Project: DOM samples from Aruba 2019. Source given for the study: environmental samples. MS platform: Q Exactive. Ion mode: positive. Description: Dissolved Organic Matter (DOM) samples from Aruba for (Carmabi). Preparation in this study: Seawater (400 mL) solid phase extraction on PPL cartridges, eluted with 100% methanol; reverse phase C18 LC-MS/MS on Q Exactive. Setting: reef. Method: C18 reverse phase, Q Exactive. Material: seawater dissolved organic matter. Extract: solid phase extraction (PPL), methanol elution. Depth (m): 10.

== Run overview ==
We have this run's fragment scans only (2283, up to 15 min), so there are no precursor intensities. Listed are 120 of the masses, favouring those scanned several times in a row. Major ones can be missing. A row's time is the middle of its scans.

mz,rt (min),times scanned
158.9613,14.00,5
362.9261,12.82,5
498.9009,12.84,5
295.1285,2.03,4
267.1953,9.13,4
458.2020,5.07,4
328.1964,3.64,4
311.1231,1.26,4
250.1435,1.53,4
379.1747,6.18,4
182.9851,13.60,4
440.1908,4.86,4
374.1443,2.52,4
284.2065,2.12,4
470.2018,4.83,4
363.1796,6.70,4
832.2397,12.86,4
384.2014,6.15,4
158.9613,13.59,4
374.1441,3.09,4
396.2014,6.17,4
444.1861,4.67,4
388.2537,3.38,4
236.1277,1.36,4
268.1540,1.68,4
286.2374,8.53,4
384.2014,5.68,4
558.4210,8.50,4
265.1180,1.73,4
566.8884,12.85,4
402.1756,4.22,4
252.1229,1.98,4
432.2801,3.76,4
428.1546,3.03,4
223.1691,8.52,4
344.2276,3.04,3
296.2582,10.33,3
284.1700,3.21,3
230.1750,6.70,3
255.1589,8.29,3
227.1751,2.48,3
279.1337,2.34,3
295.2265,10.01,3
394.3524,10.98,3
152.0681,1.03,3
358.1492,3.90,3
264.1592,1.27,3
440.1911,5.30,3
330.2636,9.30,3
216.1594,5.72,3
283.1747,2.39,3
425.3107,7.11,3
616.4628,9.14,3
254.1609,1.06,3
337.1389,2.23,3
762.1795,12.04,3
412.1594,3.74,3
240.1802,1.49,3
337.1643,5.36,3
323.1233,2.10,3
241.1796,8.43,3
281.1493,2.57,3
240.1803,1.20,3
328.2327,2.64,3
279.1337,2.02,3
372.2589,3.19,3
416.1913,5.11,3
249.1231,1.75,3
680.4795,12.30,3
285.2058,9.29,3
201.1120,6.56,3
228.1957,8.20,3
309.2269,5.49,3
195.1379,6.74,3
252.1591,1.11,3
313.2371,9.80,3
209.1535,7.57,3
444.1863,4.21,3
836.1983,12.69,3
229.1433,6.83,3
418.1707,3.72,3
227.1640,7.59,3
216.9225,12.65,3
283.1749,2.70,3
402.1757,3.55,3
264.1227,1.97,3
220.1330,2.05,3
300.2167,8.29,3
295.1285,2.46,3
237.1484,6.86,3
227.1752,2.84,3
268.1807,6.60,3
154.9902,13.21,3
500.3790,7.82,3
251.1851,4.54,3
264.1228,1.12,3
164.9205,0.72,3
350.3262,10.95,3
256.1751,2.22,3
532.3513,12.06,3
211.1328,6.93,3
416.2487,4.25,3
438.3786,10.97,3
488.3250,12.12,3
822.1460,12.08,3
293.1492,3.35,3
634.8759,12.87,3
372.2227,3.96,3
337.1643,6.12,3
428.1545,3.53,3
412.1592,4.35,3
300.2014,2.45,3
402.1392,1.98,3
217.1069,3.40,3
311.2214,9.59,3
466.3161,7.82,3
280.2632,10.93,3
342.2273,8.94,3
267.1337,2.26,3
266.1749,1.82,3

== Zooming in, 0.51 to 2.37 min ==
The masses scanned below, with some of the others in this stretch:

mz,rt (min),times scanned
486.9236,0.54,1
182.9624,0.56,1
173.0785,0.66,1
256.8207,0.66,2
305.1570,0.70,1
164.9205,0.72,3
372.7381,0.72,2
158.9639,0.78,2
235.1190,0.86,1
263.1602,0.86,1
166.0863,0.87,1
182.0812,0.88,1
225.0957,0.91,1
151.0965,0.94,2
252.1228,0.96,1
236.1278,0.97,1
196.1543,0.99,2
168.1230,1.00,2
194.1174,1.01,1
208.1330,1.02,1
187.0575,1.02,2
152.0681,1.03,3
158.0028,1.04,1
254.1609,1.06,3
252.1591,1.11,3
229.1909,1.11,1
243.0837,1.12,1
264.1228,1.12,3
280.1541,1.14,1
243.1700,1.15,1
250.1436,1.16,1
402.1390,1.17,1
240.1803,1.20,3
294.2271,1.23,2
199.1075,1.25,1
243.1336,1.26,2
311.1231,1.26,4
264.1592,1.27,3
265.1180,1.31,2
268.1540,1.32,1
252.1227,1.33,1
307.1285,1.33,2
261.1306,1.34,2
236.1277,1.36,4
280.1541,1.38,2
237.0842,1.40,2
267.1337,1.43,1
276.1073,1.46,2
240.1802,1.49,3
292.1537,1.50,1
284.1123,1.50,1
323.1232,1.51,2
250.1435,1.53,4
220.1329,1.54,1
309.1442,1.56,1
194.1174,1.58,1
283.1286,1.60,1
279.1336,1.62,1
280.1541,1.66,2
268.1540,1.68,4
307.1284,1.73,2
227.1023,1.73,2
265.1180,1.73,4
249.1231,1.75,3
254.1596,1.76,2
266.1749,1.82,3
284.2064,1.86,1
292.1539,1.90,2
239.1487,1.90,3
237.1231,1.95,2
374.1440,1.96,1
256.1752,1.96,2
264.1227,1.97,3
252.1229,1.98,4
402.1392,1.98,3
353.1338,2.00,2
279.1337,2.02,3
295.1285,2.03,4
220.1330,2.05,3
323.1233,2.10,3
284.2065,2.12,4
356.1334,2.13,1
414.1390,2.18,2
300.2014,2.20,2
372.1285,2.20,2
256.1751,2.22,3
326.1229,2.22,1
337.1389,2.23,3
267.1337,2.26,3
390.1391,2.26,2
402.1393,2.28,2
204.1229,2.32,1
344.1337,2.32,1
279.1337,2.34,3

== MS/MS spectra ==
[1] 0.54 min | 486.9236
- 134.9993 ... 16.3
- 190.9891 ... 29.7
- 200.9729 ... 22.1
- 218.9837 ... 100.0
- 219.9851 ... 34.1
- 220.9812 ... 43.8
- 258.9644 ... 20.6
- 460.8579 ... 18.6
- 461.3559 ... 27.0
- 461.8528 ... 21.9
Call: Likely inorganic or metal-containing ion. (p = 0.65)

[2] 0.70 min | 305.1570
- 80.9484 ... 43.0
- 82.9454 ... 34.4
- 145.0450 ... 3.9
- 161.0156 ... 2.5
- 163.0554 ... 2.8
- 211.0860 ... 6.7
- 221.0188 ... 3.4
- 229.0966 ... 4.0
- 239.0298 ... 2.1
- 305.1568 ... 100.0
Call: Composition C12H26NaO7+; not identified further. This ion alone may not settle the call.

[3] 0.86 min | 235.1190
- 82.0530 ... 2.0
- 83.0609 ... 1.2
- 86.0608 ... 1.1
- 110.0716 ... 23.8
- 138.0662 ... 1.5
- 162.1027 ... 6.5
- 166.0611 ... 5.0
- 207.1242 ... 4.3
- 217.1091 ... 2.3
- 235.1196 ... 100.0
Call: Losses: H2O (water) to 217.1091, CO (carbon monoxide) to 207.1242. Characteristic ions: 110.0716 histidine immonium. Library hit: Cyclo(his-pro); C11H14N4O2; [M+H]+; O=C1NC(Cc2cnc[nH]2)C(=O)N2CCCC12. (Organic acids and derivatives / Carboxylic acids and derivatives)

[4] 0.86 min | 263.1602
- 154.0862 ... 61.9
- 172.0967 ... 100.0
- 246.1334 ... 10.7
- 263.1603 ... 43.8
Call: Fragment formulas: 246.1334 C11H20NO5+, 172.0967 C8H14NO3+, 154.0862 C8H12NO2+. C11H23N2O5+; most likely C11H22N2O5 as [M+H]+. No structure assigned. (p = 0.87)

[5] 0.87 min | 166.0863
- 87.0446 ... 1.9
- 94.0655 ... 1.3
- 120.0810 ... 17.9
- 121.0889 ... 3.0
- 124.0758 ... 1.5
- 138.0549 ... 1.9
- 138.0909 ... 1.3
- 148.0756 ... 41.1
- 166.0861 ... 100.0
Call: C9H12NO2+; most likely C9H11NO2 as [M+H]+. No structure assigned. (p = 0.84)

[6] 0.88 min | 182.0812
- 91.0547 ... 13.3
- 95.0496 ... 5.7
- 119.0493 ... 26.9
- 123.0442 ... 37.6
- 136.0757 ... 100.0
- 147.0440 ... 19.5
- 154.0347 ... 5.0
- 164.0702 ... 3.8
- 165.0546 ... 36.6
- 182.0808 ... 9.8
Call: Assigned product ions: 165.0546 C9H9O3+, 136.0757 C8H10NO+, 123.0442 C7H7O2+. Putatively Tyrosine (C9H11NO3, [M+H]+): NC(Cc1ccc(O)cc1)C(=O)O. (Carboxylic acids and derivatives)

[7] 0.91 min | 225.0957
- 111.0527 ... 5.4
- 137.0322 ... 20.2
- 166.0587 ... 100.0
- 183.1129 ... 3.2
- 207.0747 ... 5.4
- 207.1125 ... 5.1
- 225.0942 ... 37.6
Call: Assigned product ions: 166.0587 C5H9N3NaO2+, 137.0322 C4H6N2NaO2+, 111.0527 C3H8N2NaO+. C7H14N4NaO3+; most likely C7H14N4O3 as [M+Na]+. No structure assigned. (p = 0.95)

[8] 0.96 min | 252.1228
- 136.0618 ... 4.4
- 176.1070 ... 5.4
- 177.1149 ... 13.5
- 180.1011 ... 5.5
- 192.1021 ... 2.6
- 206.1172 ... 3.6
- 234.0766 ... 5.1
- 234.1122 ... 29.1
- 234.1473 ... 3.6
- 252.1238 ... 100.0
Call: Composition C13H18NO4+; not identified further. (p = 1.00)

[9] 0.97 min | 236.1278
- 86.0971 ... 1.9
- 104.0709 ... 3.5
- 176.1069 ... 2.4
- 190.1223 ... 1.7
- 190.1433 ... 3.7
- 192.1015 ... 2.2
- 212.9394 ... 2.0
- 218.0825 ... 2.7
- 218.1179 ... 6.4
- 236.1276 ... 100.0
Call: Peaks explained: 218.1179 C13H16NO2+, 104.0709 C4H10NO2+. Composition C13H18NO3+; not identified further. (p = 0.98).
Possible structures for C13H17NO3 [M+H]+ (probability): Virosine B, O=C1C=C2CC3C(O)CC2(O1)C1CCCCN31 (0.14); O=C1C=C2CC(O)C3CC2(O1)C1CCCCN31 (0.08); Pentylone, CCCC(NC)C(=O)c1ccc2c(c1)OCO2 (0.07); other (0.71)

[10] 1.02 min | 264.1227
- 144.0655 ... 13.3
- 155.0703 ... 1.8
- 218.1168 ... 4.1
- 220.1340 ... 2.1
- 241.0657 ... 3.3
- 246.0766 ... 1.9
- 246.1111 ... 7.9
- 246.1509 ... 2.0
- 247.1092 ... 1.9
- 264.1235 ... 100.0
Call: Assigned product ions: 220.1340 C13H18NO2+, 155.0703 C8H11O3+, 144.0655 C6H10NO3+. Composition C14H18NO4+; not identified further. (p = 1.00)

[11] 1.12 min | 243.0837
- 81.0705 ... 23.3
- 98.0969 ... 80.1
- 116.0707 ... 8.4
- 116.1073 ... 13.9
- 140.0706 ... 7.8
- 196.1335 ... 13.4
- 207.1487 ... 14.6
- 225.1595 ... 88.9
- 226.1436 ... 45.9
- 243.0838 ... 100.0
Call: Low-mass fragments fit 140.0706 C7H10NO2+, 81.0705 C6H9+.

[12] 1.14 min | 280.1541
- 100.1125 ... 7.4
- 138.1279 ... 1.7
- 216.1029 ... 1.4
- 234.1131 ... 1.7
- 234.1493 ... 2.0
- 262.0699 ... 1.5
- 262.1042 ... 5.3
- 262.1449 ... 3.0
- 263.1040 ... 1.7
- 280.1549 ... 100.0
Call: Assigned product ions: 262.1449 C15H20NO3+, 100.1125 C6H14N+. Composition C15H22NO4+; not identified further. (p = 0.98)

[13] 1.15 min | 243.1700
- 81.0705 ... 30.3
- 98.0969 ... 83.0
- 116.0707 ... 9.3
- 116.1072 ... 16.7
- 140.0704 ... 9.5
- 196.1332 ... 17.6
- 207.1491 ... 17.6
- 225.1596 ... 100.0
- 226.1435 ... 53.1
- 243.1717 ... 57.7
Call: Peaks explained: 226.1435 C12H20NO3+, 225.1596 C12H21N2O2+, 98.0969 C6H12N+. Composition C12H23N2O3+; not identified further. (p = 0.99)

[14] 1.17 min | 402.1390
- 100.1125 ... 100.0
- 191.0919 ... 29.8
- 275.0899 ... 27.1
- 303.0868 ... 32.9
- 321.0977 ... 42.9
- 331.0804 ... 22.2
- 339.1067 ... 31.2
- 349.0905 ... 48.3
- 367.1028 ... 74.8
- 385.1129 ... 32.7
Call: Fragments: 367.1028 C17H19O9+, 321.0977 C16H17O7+, 303.0868 C16H15O6+. Composition C17H24NO10+; not identified further. (p = 1.00)

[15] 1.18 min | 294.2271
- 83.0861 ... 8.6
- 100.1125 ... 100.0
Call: Assigned ions: 100.1125 C6H14N+, 83.0861 C6H11+. C14H32NO5+; most likely C14H31NO5 as [M+H]+. No structure assigned. (p = 0.99). Likely class: Organooxygen compounds.
Possible structures for C14H31NO5 [M+H]+ (probability): NCCCCCCOCCOCCOCCOCCO (in silico) (0.14); other (0.86)

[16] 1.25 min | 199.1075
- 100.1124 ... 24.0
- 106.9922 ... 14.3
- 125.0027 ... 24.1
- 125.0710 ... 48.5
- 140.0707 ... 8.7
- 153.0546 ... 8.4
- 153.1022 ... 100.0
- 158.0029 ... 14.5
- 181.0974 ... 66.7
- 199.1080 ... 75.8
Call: Fragments: 181.0974 C9H13N2O2+, 153.1022 C8H13N2O+, 153.0546 C8H9O3+, 140.0707 C7H10NO2+, 125.0710 C6H9N2O+, 100.1124 C6H14N+. Composition C9H15N2O3+; not identified further. (p = 1.00)

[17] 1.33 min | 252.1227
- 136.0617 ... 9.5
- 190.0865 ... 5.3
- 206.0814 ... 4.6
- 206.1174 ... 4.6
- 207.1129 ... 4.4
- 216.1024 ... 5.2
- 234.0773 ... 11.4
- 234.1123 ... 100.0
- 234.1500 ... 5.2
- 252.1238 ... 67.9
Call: Fragment formulas: 234.1123 C13H16NO3+, 216.1024 C13H14NO2+, 206.1174 C12H16NO2+, 206.0814 C11H12NO3+, 190.0865 C11H12NO2+. C13H18NO4+; most likely C13H17NO4 as [M+H]+. No structure assigned. (p = 0.86)

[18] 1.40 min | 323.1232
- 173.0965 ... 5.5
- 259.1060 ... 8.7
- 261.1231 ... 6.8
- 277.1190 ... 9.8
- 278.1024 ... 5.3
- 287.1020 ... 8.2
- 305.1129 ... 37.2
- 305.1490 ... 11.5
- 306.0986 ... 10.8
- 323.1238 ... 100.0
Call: Assigned ions: 306.0986 C15H16NO6+, 305.1129 C15H17N2O5+, 278.1024 C14H16NO5+, 277.1190 C14H17N2O4+, 261.1231 C14H17N2O3+, 173.0965 C12H13O+. Composition C15H19N2O6+; not identified further. (p = 0.99)

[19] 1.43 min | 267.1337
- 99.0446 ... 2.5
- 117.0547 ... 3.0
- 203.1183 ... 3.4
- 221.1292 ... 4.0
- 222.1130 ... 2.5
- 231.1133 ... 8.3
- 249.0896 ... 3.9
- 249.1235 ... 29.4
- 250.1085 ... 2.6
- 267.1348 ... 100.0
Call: Peaks explained: 250.1085 C13H16NO4+, 249.1235 C13H17N2O3+, 231.1133 C13H15N2O2+, 221.1292 C12H17N2O2+, 203.1183 C12H15N2O+, 117.0547 C5H9O3+. C13H19N2O4+; most likely C13H18N2O4 as [M+H]+. No structure assigned. (p = 0.75)

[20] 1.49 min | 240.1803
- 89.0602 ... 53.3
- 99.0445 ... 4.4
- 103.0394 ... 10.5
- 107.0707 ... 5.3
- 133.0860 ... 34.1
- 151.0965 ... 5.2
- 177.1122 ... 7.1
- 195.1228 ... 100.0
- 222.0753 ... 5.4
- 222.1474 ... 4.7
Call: Assigned ions: 195.1228 C8H19O5+, 103.0394 C4H7O3+, 89.0602 C4H9O2+. C10H26NO5+; most likely C10H22O5 as [M+NH4]+. No structure assigned. (p = 0.93). Likely class: Organooxygen compounds.
Possible structures for C10H22O5 [M+NH4]+ (probability): 3,6,9,12-Tetraoxatetradecan-1-ol, CCOCCOCCOCCOCCO (0.43); other (0.57)

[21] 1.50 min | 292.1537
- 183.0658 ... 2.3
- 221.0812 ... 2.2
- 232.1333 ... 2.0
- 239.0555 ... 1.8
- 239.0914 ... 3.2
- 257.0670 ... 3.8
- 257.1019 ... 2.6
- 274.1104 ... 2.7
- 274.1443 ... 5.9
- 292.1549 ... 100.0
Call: Fragments: 274.1443 C16H20NO3+, 183.0658 C9H11O4+. Composition C16H22NO4+; not identified further. (p = 0.97)

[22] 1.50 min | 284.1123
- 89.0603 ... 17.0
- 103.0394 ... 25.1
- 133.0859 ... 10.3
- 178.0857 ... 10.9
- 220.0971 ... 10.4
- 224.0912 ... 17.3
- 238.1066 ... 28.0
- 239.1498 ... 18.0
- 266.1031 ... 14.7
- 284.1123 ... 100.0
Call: Losses from the precursor: H2O to 266.1031, CH2O2 to 238.1066, C2H4O2 to 224.0912, CH2O2 + H2O to 220.0971. Fragments: 224.0912 C11H14NO4+, 103.0394 C4H7O3+. C13H18NO6+; most likely C13H17NO6 as [M+H]+. No structure assigned. (p = 0.91)

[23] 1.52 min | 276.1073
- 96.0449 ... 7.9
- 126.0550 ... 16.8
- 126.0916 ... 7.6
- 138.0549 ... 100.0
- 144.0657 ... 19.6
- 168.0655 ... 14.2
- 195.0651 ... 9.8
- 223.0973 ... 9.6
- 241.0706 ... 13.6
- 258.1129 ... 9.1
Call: Losses from the precursor: H2O + NH3 to 241.0706, C5H8O4 to 144.0657. Tentative formulas, best first: C11H18NO7+, score 0.86. Under C11H18NO7+: fragments: 144.0657 C6H10NO3+, 138.0549 C7H8NO2+, 126.0550 C6H8NO2+.

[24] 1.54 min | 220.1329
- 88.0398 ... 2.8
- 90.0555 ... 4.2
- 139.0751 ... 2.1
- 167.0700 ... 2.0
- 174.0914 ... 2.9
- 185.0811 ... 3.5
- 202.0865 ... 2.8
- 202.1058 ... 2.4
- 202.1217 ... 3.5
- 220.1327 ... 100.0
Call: Composition C13H18NO2+; not identified further. (p = 0.98).
Possible structures for C13H17NO2 [M+H]+ (probability): alminoprofen, C=C(C)CNc1ccc(C(C)C(=O)O)cc1 (0.08); 4-(1,2,3,4-tetrahydroquinolin-5-yl)butanoic acid, O=C(O)CCCc1cccc2c1CCCN2 (0.03); other (0.89)

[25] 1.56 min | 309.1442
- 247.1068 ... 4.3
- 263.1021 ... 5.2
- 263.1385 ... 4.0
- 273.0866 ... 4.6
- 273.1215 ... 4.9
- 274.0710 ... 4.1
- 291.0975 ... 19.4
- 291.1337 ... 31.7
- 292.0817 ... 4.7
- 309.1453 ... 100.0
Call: Fragment formulas: 291.1337 C15H19N2O4+, 263.1385 C14H19N2O3+, 263.1021 C13H15N2O4+. Composition C15H21N2O5+; not identified further. (p = 0.99)

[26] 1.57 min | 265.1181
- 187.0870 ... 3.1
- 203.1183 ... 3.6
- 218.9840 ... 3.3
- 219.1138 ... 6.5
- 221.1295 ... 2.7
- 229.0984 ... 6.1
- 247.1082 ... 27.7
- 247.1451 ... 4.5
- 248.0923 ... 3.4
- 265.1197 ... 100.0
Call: Fragments: 248.0923 C13H14NO4+, 247.1082 C13H15N2O3+, 229.0984 C13H13N2O2+, 219.1138 C12H15N2O2+, 203.1183 C12H15N2O+, 187.0870 C11H11N2O+. Tentative composition C13H17N2O4+. (p = 0.75)

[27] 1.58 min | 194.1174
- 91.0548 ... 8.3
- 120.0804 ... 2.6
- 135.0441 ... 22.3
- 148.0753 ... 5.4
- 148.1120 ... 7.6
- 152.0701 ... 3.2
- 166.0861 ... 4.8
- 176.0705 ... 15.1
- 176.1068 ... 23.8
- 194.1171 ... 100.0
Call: Losses from the precursor: H2O to 176.1068, CH2O2 to 148.1120, C2H6O to 148.0753, C3H9N to 135.0441. Peaks explained: 176.1068 C11H14NO+, 135.0441 C8H7O2+, 91.0548 C7H7+. C11H16NO2+; most likely C11H15NO2 as [M+H]+. No structure assigned. (p = 0.86)

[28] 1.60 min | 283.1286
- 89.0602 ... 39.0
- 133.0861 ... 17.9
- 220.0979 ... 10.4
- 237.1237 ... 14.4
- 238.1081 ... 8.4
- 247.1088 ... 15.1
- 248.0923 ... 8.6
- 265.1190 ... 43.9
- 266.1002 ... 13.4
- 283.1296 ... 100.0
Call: Assigned ions: 265.1190 C13H17N2O4+, 247.1088 C13H15N2O3+, 237.1237 C12H17N2O3+, 220.0979 C12H14NO3+, 133.0861 C6H13O3+, 89.0602 C4H9O2+. Composition C13H19N2O5+; not identified further. (p = 0.99)

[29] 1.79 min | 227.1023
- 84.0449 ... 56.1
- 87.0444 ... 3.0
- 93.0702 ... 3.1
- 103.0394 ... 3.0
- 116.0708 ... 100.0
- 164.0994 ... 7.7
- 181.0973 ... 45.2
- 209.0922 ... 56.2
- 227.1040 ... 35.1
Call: The precursor loses H2O (water) to 209.0922. [M+H]+ of C10H14N2O4. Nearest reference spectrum PyroGlu-Pro, O=C1CCC(C(=O)N2CCCC2C(=O)O)N1; the fit is partial, so an isomer is as likely. Compound class: Carboxylic acids and derivatives.

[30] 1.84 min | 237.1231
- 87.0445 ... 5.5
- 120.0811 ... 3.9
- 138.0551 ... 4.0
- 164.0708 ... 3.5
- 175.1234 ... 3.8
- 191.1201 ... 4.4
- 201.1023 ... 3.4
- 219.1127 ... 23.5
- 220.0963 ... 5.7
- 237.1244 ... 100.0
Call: Fragment formulas: 220.0963 C12H14NO3+, 219.1127 C12H15N2O2+. Composition C12H17N2O3+; not identified further. (p = 0.99)

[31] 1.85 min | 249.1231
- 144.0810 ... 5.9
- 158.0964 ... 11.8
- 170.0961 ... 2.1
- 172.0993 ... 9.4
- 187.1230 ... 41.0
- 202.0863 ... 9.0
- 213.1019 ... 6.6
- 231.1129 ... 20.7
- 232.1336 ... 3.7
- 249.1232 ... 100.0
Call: Peaks explained: 231.1129 C13H15N2O2+, 187.1230 C12H15N2+. Composition C13H17N2O3+; not identified further. (p = 1.00)

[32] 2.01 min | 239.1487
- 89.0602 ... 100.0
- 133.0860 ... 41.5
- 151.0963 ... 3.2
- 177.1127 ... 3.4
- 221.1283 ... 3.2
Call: Assigned ions: 133.0860 C6H13O3+, 89.0602 C4H9O2+. Composition C10H23O6+; not identified further. (p = 1.00) Likely class: Organooxygen compounds.

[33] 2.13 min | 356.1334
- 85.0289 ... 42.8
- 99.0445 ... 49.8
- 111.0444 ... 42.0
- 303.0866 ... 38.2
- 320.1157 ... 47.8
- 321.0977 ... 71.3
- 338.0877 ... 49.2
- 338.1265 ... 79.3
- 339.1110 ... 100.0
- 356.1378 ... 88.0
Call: Losses from the precursor: H2O + NH3 to 321.0977. Assigned product ions: 321.0977 C16H17O7+, 99.0445 C5H7O2+, 85.0289 C4H5O2+. Tentative composition C16H22NO8+. (p = 0.53)

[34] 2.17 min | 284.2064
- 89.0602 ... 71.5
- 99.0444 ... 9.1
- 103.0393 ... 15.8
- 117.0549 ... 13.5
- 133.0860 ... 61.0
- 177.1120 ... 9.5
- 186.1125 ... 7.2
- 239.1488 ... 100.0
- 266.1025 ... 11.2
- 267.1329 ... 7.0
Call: Fragment formulas: 239.1488 C10H23O6+, 133.0860 C6H13O3+, 117.0549 C5H9O3+, 103.0393 C4H7O3+, 99.0444 C5H7O2+, 89.0602 C4H9O2+. C12H30NO6+; most likely C12H26O6 as [M+NH4]+. No structure assigned. (p = 0.91). Likely class: Organooxygen compounds.
Possible structures for C12H26O6 [M+NH4]+ (probability): 3,6,9,12,15-Pentaoxaheptadecan-1-ol, CCOCCOCCOCCOCCOCCO (0.41); other (0.59)

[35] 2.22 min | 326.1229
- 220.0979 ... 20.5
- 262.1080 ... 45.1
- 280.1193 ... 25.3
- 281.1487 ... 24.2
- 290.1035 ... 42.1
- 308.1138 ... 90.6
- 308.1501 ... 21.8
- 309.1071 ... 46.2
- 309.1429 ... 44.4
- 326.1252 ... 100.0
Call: Fragments: 308.1138 C15H18NO6+, 290.1035 C15H16NO5+, 280.1193 C14H18NO5+, 262.1080 C14H16NO4+, 220.0979 C12H14NO3+. Composition C15H20NO7+; not identified further. (p = 1.00)

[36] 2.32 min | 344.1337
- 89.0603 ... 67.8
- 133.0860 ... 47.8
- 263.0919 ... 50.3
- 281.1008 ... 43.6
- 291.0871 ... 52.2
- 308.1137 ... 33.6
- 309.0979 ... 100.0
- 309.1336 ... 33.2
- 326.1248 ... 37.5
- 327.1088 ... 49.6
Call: Fragment formulas: 309.0979 C15H17O7+, 89.0603 C4H9O2+. Composition C15H22NO8+; not identified further. (p = 1.00)

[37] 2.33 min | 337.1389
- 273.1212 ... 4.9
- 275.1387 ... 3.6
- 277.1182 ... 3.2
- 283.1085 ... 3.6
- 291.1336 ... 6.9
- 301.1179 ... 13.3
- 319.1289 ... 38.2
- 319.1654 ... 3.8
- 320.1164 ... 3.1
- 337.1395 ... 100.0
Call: C16H21N2O6+; most likely C16H20N2O6 as [M+H]+. No structure assigned. (p = 0.77)

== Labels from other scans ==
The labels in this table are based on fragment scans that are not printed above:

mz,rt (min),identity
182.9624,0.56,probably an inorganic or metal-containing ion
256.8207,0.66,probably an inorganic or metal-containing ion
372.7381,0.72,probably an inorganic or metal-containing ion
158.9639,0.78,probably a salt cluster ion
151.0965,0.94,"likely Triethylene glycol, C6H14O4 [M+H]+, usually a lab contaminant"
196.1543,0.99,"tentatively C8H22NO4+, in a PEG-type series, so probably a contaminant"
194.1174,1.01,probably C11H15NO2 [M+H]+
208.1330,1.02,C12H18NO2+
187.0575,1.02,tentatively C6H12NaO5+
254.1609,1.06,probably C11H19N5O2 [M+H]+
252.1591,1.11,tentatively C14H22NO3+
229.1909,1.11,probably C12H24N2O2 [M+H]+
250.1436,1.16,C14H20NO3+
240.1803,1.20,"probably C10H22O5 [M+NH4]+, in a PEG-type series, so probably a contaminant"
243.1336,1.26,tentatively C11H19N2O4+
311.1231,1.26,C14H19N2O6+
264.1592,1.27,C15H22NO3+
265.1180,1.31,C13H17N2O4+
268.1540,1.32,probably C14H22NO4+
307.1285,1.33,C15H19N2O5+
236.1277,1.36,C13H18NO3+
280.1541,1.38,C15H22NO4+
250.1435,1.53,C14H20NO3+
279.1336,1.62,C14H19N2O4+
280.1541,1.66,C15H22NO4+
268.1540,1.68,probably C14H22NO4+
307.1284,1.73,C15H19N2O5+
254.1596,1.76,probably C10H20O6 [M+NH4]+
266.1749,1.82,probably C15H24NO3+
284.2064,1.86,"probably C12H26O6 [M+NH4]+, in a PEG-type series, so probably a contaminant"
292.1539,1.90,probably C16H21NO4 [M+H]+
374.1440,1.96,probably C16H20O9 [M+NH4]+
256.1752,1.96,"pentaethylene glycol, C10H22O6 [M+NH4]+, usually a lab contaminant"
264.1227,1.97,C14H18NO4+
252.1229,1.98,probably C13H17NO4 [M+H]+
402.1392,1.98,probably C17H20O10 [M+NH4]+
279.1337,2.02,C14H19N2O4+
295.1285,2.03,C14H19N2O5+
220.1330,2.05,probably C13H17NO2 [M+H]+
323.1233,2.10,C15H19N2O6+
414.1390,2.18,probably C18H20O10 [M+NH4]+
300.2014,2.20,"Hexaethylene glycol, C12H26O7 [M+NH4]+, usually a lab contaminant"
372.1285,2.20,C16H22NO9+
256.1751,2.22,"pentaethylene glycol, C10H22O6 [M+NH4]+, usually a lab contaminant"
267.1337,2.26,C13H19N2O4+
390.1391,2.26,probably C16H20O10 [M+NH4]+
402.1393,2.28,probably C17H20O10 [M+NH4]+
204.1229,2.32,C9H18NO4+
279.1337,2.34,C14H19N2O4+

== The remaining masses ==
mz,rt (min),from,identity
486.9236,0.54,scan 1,probably an inorganic or metal-containing ion
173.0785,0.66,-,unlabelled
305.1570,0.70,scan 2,probably C12H26NaO7+
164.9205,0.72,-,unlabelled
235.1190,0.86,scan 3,"putatively Cyclo(his-pro), C11H14N4O2 [M+H]+"
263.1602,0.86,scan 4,probably C11H22N2O5 [M+H]+
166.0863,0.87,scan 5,probably C9H11NO2 [M+H]+
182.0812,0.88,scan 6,"putatively Tyrosine, C9H11NO3 [M+H]+"
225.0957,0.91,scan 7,probably C7H14N4O3 [M+Na]+
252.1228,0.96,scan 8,C13H18NO4+
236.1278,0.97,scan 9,C13H18NO3+
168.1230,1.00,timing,"probably [M+NH4]+ of the molecule that gives 151.0965 (likely Triethylene glycol), usually a lab contaminant"
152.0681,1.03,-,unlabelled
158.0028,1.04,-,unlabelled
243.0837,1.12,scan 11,unlabelled
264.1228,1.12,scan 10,C14H18NO4+
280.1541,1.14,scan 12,C15H22NO4+
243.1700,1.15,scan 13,C12H23N2O3+
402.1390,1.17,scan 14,C17H24NO10+
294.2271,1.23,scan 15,probably C14H31NO5 [M+H]+
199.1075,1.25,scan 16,C9H15N2O3+
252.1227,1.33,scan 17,probably C13H17NO4 [M+H]+
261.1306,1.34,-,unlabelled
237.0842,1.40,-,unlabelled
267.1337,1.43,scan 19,probably C13H18N2O4 [M+H]+
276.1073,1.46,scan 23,unlabelled
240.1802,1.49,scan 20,"probably C10H22O5 [M+NH4]+, in a PEG-type series, so probably a contaminant"
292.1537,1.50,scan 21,C16H22NO4+
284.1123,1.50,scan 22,probably C13H17NO6 [M+H]+
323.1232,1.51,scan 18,C15H19N2O6+
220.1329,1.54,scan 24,C13H18NO2+
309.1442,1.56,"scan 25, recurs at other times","C15H21N2O5+ (perhaps background, or a peak's tail)"
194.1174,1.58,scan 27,probably C11H15NO2 [M+H]+
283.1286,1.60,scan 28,C13H19N2O5+
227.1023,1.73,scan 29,"tentatively PyroGlu-Pro or an isomer, C10H14N2O4 [M+H]+"
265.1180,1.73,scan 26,tentatively C13H17N2O4+
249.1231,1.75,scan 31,C13H17N2O3+
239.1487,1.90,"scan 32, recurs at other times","C10H23O6+ (perhaps background, or a peak's tail)"
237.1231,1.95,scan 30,C12H17N2O3+
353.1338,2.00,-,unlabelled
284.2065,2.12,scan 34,"probably C12H26O6 [M+NH4]+, in a PEG-type series, so probably a contaminant"
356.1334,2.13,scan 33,tentatively C16H22NO8+
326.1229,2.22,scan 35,C15H20NO7+
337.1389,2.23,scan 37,probably C16H20N2O6 [M+H]+
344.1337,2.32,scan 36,C15H22NO8+

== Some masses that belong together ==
- At 0.94 min, 2 masses probably come from one molecule, likely Triethylene glycol (C6H14O4), usually a lab contaminant: 151.0965 [M+H]+ and 168.1230 [M+NH4]+.